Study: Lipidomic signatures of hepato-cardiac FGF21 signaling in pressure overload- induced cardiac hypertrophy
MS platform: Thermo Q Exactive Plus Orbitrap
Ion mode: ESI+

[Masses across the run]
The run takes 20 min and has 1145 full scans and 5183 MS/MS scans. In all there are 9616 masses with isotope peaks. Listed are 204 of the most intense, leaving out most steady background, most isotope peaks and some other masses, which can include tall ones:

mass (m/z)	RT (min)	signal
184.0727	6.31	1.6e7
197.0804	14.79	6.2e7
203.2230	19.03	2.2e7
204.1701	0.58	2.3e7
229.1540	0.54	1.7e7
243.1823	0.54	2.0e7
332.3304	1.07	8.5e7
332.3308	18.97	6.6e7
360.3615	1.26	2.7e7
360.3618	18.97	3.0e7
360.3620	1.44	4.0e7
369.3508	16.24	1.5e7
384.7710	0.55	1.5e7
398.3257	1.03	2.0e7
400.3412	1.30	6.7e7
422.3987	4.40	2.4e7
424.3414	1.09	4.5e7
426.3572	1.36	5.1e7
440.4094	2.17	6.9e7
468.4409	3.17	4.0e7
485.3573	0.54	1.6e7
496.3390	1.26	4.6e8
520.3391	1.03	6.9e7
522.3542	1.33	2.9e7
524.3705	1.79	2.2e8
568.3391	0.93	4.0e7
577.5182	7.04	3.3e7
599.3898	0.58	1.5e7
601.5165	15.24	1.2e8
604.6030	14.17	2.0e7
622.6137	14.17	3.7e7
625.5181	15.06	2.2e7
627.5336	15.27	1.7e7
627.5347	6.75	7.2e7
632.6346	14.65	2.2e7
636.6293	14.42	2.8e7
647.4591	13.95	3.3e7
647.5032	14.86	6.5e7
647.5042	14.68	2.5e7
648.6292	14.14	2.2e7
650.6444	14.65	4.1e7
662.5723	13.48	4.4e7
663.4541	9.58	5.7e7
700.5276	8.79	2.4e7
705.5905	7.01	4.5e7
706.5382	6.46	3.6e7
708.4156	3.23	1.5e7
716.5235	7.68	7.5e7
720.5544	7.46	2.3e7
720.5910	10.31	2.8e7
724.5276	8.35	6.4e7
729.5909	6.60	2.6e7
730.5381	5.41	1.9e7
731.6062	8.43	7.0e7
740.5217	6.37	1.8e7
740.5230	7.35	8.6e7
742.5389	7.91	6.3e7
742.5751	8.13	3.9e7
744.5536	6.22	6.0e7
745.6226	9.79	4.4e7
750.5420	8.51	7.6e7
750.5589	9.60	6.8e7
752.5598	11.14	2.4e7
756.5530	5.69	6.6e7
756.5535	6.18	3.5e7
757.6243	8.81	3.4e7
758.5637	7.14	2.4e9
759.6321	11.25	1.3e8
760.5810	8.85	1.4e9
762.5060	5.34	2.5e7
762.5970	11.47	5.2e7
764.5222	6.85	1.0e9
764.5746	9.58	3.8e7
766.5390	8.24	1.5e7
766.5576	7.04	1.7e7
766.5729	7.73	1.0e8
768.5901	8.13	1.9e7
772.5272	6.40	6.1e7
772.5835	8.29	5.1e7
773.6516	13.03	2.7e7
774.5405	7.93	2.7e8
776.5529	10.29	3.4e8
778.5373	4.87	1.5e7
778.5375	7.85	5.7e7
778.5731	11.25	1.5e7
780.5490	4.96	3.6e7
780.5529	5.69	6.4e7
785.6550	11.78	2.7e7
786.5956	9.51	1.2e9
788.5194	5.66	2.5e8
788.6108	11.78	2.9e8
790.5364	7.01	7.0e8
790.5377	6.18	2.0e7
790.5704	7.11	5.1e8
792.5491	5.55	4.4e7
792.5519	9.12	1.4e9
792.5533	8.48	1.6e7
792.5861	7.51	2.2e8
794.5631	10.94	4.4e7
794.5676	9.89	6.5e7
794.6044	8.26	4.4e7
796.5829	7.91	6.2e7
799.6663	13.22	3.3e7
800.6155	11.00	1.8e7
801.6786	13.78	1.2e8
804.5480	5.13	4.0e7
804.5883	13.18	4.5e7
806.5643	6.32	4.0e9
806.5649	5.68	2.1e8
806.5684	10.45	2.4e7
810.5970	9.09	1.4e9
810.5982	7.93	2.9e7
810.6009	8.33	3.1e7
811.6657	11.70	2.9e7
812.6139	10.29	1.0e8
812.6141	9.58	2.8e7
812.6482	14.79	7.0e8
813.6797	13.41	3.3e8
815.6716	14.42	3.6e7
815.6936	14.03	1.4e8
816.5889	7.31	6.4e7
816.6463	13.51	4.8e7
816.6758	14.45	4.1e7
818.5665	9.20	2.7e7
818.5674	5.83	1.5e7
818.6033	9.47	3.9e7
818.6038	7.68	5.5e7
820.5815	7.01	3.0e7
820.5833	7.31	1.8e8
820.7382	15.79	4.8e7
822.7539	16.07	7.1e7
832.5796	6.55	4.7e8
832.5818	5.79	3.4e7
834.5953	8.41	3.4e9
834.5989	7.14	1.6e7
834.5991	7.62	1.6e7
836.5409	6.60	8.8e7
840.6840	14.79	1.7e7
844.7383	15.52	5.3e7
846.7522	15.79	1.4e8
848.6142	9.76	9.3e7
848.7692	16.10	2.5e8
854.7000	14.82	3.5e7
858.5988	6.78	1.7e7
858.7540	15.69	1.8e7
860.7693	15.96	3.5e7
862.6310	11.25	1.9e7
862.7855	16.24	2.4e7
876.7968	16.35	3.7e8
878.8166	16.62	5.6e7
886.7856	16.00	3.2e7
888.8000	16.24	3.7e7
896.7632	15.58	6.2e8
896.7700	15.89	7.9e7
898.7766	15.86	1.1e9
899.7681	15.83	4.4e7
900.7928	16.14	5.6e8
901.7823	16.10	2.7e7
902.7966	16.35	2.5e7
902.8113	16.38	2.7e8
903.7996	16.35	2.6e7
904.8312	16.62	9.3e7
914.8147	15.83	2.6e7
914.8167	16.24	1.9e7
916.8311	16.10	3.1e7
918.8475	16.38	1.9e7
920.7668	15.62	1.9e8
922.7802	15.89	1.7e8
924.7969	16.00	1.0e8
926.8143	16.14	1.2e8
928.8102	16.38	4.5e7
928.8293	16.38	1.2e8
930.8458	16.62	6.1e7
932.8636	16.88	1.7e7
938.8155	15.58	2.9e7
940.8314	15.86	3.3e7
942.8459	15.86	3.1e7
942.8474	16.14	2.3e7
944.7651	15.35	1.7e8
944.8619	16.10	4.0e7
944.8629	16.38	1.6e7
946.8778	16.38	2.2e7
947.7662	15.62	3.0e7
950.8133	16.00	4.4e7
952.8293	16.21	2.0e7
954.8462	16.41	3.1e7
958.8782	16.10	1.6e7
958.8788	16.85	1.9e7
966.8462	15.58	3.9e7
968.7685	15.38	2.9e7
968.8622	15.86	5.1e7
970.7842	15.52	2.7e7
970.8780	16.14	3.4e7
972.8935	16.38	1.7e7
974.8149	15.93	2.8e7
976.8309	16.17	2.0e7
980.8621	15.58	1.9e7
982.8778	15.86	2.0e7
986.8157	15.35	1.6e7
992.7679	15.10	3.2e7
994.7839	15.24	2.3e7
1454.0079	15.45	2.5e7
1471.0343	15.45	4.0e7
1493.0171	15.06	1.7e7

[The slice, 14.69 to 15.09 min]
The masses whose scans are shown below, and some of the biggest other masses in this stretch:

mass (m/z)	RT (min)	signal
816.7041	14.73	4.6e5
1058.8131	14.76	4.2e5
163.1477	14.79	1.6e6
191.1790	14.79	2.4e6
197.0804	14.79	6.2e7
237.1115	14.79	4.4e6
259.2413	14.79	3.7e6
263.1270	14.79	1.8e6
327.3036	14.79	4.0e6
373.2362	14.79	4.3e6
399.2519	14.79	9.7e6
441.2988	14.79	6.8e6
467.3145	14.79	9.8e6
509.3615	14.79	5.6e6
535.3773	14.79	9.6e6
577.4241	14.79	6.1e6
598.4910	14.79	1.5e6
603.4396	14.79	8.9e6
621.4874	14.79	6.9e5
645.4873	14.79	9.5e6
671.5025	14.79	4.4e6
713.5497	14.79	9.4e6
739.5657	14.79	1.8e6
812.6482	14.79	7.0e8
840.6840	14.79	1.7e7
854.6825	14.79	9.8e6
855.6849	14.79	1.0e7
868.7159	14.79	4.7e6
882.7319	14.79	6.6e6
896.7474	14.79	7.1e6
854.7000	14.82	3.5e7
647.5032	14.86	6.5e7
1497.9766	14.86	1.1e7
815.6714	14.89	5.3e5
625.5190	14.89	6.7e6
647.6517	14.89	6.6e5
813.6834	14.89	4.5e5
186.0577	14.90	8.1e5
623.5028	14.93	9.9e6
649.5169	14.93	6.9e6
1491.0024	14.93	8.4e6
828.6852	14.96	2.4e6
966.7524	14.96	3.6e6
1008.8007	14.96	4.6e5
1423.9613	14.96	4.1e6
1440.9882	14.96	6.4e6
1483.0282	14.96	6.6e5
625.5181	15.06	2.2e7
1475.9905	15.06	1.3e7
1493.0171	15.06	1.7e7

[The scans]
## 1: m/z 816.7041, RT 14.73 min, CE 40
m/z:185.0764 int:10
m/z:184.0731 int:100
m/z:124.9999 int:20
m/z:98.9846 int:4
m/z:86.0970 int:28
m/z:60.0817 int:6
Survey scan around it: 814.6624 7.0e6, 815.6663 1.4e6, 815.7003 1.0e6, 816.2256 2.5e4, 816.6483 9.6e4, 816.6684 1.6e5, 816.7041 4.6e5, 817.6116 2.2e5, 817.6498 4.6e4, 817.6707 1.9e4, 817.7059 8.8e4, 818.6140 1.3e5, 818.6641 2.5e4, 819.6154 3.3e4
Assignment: Low-mass fragments fit 86.0970 C5H12N+, 60.0817 C3H10N+. No formula scored well. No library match.

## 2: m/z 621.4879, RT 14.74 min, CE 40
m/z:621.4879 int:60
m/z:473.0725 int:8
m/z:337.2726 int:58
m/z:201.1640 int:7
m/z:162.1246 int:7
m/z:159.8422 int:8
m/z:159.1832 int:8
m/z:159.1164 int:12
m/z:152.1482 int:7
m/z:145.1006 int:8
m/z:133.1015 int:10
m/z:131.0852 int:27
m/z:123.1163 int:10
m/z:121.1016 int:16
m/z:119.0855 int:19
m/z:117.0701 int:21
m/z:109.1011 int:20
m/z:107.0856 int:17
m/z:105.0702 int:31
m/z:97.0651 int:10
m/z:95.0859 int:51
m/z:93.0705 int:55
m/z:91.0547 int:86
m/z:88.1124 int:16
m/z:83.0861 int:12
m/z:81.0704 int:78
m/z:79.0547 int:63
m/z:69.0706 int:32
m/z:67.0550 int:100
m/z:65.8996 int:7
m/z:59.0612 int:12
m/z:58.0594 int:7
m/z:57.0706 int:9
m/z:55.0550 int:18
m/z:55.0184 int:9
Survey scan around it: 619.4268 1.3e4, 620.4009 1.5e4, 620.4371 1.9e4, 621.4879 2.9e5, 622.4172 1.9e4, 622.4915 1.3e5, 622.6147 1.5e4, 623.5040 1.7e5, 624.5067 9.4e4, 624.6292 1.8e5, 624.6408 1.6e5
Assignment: Ion formula probably C41H65O4+.
Peak formulas, by exact mass: 55.0184 = C3H3O+; 55.0550 = C4H7+; 57.0706 = C4H9+; 67.0550 = C5H7+; 69.0706 = C5H9+; 79.0547 = C6H7+; 81.0704 = C6H9+; 83.0861 = C6H11+; 91.0547 = C7H7+; 93.0705 = C7H9+; 95.0859 = C7H11+; 97.0651 = C6H9O+; 105.0702 = C8H9+; 107.0856 = C8H11+; 109.1011 = C8H13+; 117.0701 = C9H9+; 119.0855 = C9H11+; 121.1016 = C9H13+; 123.1163 = C9H15+; 131.0852 = C10H11+; 133.1015 = C10H13+; 145.1006 = C11H13+; 159.1164 = C12H15+; 201.1640 = C15H21+; 337.2726 = C21H37O3+; 621.4879 = precursor

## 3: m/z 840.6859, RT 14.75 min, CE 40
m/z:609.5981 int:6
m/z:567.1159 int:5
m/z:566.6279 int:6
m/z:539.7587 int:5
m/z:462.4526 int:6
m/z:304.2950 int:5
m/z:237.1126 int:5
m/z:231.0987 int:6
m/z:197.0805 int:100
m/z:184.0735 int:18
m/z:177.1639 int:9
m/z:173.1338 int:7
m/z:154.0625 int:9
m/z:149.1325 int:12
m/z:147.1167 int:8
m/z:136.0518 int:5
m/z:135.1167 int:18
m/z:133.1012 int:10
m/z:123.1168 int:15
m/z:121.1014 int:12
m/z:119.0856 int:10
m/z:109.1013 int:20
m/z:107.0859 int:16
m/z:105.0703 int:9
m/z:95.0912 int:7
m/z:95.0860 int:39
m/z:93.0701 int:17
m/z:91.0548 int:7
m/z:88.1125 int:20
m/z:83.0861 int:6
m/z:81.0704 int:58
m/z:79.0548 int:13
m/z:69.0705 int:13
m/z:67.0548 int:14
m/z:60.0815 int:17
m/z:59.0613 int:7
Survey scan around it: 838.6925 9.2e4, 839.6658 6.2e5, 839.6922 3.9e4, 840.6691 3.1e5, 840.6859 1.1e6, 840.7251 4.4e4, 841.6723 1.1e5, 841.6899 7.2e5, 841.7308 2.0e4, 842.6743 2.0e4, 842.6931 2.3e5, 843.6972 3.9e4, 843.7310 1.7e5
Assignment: Low-mass fragments fit 173.1338 C13H17+, 149.1325 C11H17+, 147.1167 C11H15+, 135.1167 C10H15+, 133.1012 C10H13+, 123.1168 C9H15+, 121.1014 C9H13+, 119.0856 C9H11+, 109.1013 C8H13+, 107.0859 C8H11+, 105.0703 C8H9+, 95.0860 C7H11+, 93.0701 C7H9+, 91.0548 C7H7+, 88.1125 C5H14N+, 83.0861 C6H11+, 81.0704 C6H9+, 79.0548 C6H7+, 69.0705 C5H9+, 67.0548 C5H7+, 60.0815 C3H10N+, 59.0613 C2H7N2+. No formula scored well. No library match.

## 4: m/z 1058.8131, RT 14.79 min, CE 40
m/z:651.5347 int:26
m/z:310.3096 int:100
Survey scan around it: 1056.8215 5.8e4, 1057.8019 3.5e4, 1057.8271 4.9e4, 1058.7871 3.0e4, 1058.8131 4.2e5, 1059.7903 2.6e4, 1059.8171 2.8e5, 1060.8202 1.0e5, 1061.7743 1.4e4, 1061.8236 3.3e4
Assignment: Tentatively CCC=CCC=CCC=CCC=CCC=CCC=CCCC(=O)OC(COC(=O)CCCCCCCCCCCCCCCCC)COP(=O)(O)OCCNC(=O)CCCCCCCCCCCCCCCCC or a related isomer (C63H112NO9P, [M+H]+). (p = 0.52).
Peak formulas, by exact mass: 310.3096 = C20H40NO+
Possible structures for C63H112NO9P [M+H]+ (probability): CCC=CCC=CCC=CCC=CCC=CCC=CCCC(=O)OC(COC(=O)CCCCCCCCCCCCCCCCC)COP(=O)(O)OCCNC(=O)CCCCCCCCCCCCCCCCC: 0.30; CCC=CCC=CCC=CCC=CCC=CCC=CCCC(=O)OCC(COP(=O)(O)OCCNC(=O)CCCCCCCCCCCCCCCCC)OC(=O)CCCCCCCCCCCCCCCCC: 0.24; not listed: 0.46

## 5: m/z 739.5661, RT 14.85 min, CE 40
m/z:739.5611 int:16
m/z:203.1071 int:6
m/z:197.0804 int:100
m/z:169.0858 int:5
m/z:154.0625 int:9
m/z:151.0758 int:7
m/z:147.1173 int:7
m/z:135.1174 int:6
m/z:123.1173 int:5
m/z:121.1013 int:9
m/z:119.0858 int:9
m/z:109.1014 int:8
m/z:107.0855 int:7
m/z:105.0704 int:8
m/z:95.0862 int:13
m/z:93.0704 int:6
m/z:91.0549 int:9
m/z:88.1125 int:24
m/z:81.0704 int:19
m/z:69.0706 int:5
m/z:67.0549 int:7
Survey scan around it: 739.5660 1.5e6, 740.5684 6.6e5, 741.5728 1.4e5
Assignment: Low-mass fragments fit 147.1173 C11H15+, 135.1174 C10H15+, 123.1173 C9H15+, 121.1013 C9H13+, 119.0858 C9H11+, 109.1014 C8H13+, 107.0855 C8H11+, 105.0704 C8H9+, 95.0862 C7H11+, 93.0704 C7H9+, 91.0549 C7H7+, 88.1125 C5H14N+, 81.0704 C6H9+, 69.0706 C5H9+, 67.0549 C5H7+. No formula scored well. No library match.

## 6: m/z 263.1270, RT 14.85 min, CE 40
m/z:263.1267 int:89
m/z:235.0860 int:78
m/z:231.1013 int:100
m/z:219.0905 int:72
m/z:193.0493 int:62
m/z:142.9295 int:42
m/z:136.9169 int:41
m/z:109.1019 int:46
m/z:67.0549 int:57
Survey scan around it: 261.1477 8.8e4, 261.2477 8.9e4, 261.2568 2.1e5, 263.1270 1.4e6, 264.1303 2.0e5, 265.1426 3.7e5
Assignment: Ion formula probably C15H19O4+. (p = 0.71).
Peak formulas, by exact mass: 67.0549 = C5H7+; 109.1019 = C8H13+; 193.0493 = C10H9O4+; 231.1013 = C14H15O3+; 263.1267 = precursor
Possible structures for C15H18O4 [M+H]+ (probability): methyl 5-methoxy-2,2,7-trimethylchromene-8-carboxylate, COC(=O)c1c(C)cc(OC)c2c1OC(C)(C)C=C2: 0.11; not listed: 0.89

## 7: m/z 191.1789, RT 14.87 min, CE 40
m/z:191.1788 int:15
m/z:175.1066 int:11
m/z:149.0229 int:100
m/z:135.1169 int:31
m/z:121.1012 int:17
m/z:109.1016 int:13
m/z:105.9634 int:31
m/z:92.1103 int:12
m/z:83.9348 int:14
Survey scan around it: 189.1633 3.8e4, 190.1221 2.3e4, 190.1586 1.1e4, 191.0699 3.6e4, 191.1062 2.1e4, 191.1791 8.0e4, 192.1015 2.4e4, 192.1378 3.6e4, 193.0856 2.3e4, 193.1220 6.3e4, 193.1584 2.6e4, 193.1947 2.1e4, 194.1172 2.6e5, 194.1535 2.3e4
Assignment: Ion formula C14H23+; adduct and structure open. A better scan would help confirm this. Much of the strong signal is not assigned to this ion.

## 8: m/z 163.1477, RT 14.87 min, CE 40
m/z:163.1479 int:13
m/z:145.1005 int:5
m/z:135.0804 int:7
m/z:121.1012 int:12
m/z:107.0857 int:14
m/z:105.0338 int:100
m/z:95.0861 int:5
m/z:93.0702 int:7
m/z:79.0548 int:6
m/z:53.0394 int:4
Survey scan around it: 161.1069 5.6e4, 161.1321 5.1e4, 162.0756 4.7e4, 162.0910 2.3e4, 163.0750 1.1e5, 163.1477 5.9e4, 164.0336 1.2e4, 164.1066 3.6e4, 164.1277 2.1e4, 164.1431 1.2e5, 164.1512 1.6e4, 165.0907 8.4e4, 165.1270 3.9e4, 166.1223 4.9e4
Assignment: Ion formula probably C12H19+. Much of the strong signal is not assigned to this ion. The spectrum may be mixed.

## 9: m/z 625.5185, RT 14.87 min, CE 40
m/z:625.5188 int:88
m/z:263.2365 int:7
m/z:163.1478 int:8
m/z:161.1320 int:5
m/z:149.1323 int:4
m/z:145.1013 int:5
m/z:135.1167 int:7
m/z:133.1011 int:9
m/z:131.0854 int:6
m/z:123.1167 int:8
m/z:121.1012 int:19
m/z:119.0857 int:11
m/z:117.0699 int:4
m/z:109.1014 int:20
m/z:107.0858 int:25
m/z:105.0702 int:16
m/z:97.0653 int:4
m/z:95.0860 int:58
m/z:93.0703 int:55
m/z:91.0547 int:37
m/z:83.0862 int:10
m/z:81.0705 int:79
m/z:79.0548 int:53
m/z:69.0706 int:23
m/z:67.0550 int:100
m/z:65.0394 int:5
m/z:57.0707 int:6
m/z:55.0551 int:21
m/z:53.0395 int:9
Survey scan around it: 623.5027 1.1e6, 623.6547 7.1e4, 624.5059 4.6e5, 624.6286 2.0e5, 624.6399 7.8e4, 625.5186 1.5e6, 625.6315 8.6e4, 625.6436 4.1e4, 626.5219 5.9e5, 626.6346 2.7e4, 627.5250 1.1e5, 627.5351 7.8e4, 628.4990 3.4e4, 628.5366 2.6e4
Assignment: Likely formula C41H70O5 ([M+H-H2O]+, ion C41H69O4+). (p = 0.88).
Peak formulas, by exact mass: 53.0395 = C4H5+; 55.0551 = C4H7+; 57.0707 = C4H9+; 65.0394 = C5H5+; 67.0550 = C5H7+; 69.0706 = C5H9+; 79.0548 = C6H7+; 81.0705 = C6H9+; 83.0862 = C6H11+; 91.0547 = C7H7+; 93.0703 = C7H9+; 95.0860 = C7H11+; 97.0653 = C6H9O+; 105.0702 = C8H9+; 107.0858 = C8H11+; 109.1014 = C8H13+; 117.0699 = C9H9+; 119.0857 = C9H11+; 121.1012 = C9H13+; 123.1167 = C9H15+; 131.0854 = C10H11+; 133.1011 = C10H13+; 135.1167 = C10H15+; 145.1013 = C11H13+; 149.1323 = C11H17+; 161.1320 = C12H17+; 163.1478 = C12H19+; 263.2365 = C18H31O+; 625.5188 = precursor

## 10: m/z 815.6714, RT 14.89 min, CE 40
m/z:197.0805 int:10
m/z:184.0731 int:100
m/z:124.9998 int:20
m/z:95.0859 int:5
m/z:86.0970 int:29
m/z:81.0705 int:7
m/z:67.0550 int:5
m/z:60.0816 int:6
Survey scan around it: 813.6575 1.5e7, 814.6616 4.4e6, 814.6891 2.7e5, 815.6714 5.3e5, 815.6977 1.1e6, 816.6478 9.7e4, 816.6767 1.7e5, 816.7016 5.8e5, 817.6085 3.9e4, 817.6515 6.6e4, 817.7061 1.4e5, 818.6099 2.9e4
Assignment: Low-mass fragments fit 95.0859 C7H11+, 86.0970 C5H12N+, 81.0705 C6H9+, 67.0550 C5H7+, 60.0816 C3H10N+. No formula scored well. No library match. The spectrum may be mixed.

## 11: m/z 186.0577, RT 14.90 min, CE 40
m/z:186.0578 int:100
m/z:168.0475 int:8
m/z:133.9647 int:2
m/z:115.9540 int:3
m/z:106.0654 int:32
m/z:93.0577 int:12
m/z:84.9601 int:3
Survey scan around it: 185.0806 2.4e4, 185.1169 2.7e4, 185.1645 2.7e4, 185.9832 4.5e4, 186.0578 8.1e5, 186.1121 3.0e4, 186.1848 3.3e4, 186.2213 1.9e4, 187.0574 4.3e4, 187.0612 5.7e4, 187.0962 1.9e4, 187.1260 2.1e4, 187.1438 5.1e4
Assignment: Ion formula probably C8H12NO2S+. The call may need more than this one scan. (p = 0.84).
Peak formulas, by exact mass: 93.0577 = C6H7N+•; 106.0654 = C7H8N+; 168.0475 = C8H10NOS+; 186.0578 = precursor

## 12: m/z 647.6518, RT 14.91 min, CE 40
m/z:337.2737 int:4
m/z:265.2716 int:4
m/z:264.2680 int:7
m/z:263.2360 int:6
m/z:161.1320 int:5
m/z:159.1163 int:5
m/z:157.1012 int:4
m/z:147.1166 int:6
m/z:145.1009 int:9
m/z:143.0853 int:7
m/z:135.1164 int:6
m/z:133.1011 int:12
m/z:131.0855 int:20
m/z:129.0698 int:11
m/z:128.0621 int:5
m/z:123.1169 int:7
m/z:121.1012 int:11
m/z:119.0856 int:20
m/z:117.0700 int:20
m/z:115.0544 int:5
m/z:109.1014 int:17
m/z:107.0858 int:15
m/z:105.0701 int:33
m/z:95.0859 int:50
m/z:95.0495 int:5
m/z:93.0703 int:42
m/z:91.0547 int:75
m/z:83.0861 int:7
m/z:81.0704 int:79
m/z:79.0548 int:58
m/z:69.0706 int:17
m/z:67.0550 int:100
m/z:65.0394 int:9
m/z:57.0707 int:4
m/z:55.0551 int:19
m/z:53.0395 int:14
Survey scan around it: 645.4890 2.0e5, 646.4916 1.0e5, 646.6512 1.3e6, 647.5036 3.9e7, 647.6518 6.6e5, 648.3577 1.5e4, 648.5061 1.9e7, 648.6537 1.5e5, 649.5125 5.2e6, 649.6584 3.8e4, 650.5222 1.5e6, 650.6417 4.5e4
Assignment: A weak lead: Cer 43:1;O2, C43H85NO3, [M+H-H2O]+. The selected precursor is its M+1 isotope peak. (p = 0.58) The spectrum may be mixed.

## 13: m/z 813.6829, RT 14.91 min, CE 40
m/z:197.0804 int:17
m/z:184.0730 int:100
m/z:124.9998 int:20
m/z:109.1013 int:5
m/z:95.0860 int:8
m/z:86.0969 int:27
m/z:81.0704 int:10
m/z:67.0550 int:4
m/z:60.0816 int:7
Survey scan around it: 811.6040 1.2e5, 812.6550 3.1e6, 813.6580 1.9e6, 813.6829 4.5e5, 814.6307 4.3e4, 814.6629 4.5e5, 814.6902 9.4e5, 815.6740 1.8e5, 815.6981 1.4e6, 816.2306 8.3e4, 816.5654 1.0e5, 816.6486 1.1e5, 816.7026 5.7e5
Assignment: Low-mass fragments fit 95.0860 C7H11+, 86.0969 C5H12N+, 81.0704 C6H9+, 60.0816 C3H10N+. No formula scored well. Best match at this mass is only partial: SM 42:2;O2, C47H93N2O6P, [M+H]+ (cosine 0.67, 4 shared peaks). The spectrum may be mixed.

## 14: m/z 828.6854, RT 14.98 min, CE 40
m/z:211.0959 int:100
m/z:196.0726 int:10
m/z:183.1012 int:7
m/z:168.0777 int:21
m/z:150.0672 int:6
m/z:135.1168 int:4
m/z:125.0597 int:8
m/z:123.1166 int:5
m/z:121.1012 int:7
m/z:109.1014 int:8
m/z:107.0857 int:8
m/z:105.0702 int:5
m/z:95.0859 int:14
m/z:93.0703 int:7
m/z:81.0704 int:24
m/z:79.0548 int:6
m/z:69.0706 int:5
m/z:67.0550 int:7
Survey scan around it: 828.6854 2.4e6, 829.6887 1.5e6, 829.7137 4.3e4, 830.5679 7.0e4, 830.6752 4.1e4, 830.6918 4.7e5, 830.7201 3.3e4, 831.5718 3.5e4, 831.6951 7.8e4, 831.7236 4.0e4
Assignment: Ion formula probably C55H90NO4+. (p = 0.52).
Peak formulas, by exact mass: 67.0550 = C5H7+; 69.0706 = C5H9+; 79.0548 = C6H7+; 81.0704 = C6H9+; 93.0703 = C7H9+; 95.0859 = C7H11+; 105.0702 = C8H9+; 107.0857 = C8H11+; 109.1014 = C8H13+; 121.1012 = C9H13+; 123.1166 = C9H15+; 125.0597 = C7H9O2+; 135.1168 = C10H15+; 168.0777 = C9H12O3+•; 183.1012 = C10H15O3+; 211.0959 = C11H15O4+

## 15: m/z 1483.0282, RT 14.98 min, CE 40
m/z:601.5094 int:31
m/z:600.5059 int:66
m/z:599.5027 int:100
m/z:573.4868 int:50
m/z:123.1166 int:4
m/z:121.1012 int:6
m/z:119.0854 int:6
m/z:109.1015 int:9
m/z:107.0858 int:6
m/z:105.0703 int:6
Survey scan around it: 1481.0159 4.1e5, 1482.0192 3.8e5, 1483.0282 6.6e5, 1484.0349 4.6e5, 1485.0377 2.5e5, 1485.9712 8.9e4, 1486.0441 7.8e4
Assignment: Low-mass fragments fit 121.1012 C9H13+, 119.0854 C9H11+, 109.1015 C8H13+, 107.0858 C8H11+, 105.0703 C8H9+. No formula scored well. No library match.

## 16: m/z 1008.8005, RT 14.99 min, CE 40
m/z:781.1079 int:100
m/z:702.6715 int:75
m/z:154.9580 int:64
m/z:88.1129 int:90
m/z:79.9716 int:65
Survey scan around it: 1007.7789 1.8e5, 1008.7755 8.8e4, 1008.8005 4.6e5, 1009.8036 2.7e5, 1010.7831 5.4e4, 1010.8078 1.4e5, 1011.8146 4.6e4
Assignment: Ion formula probably C64H107NNaO6+. Another ion of the same compound would help confirm this.

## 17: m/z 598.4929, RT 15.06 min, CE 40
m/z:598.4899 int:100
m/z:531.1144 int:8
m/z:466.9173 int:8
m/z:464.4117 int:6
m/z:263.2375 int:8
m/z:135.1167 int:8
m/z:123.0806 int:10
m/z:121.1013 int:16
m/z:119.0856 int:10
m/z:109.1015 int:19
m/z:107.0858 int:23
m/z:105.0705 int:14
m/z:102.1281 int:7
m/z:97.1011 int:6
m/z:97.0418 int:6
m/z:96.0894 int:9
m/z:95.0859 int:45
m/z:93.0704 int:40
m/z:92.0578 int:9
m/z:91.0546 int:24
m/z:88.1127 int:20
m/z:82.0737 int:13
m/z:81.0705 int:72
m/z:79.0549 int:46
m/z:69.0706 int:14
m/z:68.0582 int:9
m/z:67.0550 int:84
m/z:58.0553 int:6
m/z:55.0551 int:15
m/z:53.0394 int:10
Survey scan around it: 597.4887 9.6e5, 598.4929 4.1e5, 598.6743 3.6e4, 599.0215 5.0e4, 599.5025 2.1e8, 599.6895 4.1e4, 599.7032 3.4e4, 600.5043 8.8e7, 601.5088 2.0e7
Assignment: Ion formula probably C39H65O4+. The selected precursor is its M+1 isotope peak. (p = 0.56)

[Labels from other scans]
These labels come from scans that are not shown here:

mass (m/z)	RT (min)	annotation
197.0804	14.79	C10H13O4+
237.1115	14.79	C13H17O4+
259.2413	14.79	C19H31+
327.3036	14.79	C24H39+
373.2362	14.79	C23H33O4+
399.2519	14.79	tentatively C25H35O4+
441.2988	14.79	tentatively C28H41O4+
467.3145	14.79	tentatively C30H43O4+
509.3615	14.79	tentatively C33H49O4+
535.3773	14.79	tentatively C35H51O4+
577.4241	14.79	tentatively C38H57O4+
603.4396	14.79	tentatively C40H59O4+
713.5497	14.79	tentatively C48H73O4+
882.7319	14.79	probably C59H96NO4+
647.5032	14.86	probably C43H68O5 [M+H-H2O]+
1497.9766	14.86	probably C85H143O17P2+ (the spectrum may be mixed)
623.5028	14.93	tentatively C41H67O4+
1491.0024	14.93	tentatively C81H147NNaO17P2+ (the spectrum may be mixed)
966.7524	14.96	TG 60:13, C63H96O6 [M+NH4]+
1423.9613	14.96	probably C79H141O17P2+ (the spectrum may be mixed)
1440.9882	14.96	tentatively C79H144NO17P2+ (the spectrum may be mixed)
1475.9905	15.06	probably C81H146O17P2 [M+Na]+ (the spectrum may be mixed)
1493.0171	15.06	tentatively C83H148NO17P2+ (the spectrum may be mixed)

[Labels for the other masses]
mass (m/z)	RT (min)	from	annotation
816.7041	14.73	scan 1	unknown
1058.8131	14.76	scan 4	tentatively CCC=CCC=CCC=CCC=CCC=CCC=CCCC(=O)OC(COC(=O)CCCCCCCCCCCCCCCCC)COP(=O)(O)OCCNC(=O)CCCCCCCCCCCCCCCCC or an isomer, C63H112NO9P [M+H]+
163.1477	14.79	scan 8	tentatively C12H19+ (the spectrum may be mixed)
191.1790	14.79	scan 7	probably C14H23+ (the spectrum may be mixed)
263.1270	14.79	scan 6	tentatively C15H19O4+
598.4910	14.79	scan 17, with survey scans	probably an isotope peak of 597.4875
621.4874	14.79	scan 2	tentatively C41H65O4+
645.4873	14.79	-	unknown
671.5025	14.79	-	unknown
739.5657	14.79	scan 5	unknown
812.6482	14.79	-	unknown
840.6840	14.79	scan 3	unknown
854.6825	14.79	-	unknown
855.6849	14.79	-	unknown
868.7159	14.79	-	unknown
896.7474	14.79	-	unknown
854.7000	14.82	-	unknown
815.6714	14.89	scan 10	unknown
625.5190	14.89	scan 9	probably C41H70O5 [M+H-H2O]+
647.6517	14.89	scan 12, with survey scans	probably an isotope peak of 646.6509
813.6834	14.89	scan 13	unknown
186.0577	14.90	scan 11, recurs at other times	tentatively C8H12NO2S+ (perhaps background, or a peak's tail)
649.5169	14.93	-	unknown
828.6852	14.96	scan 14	tentatively C55H90NO4+
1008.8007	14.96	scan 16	tentatively C64H107NNaO6+
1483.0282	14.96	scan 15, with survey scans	probably an isotope peak of 1482.0184
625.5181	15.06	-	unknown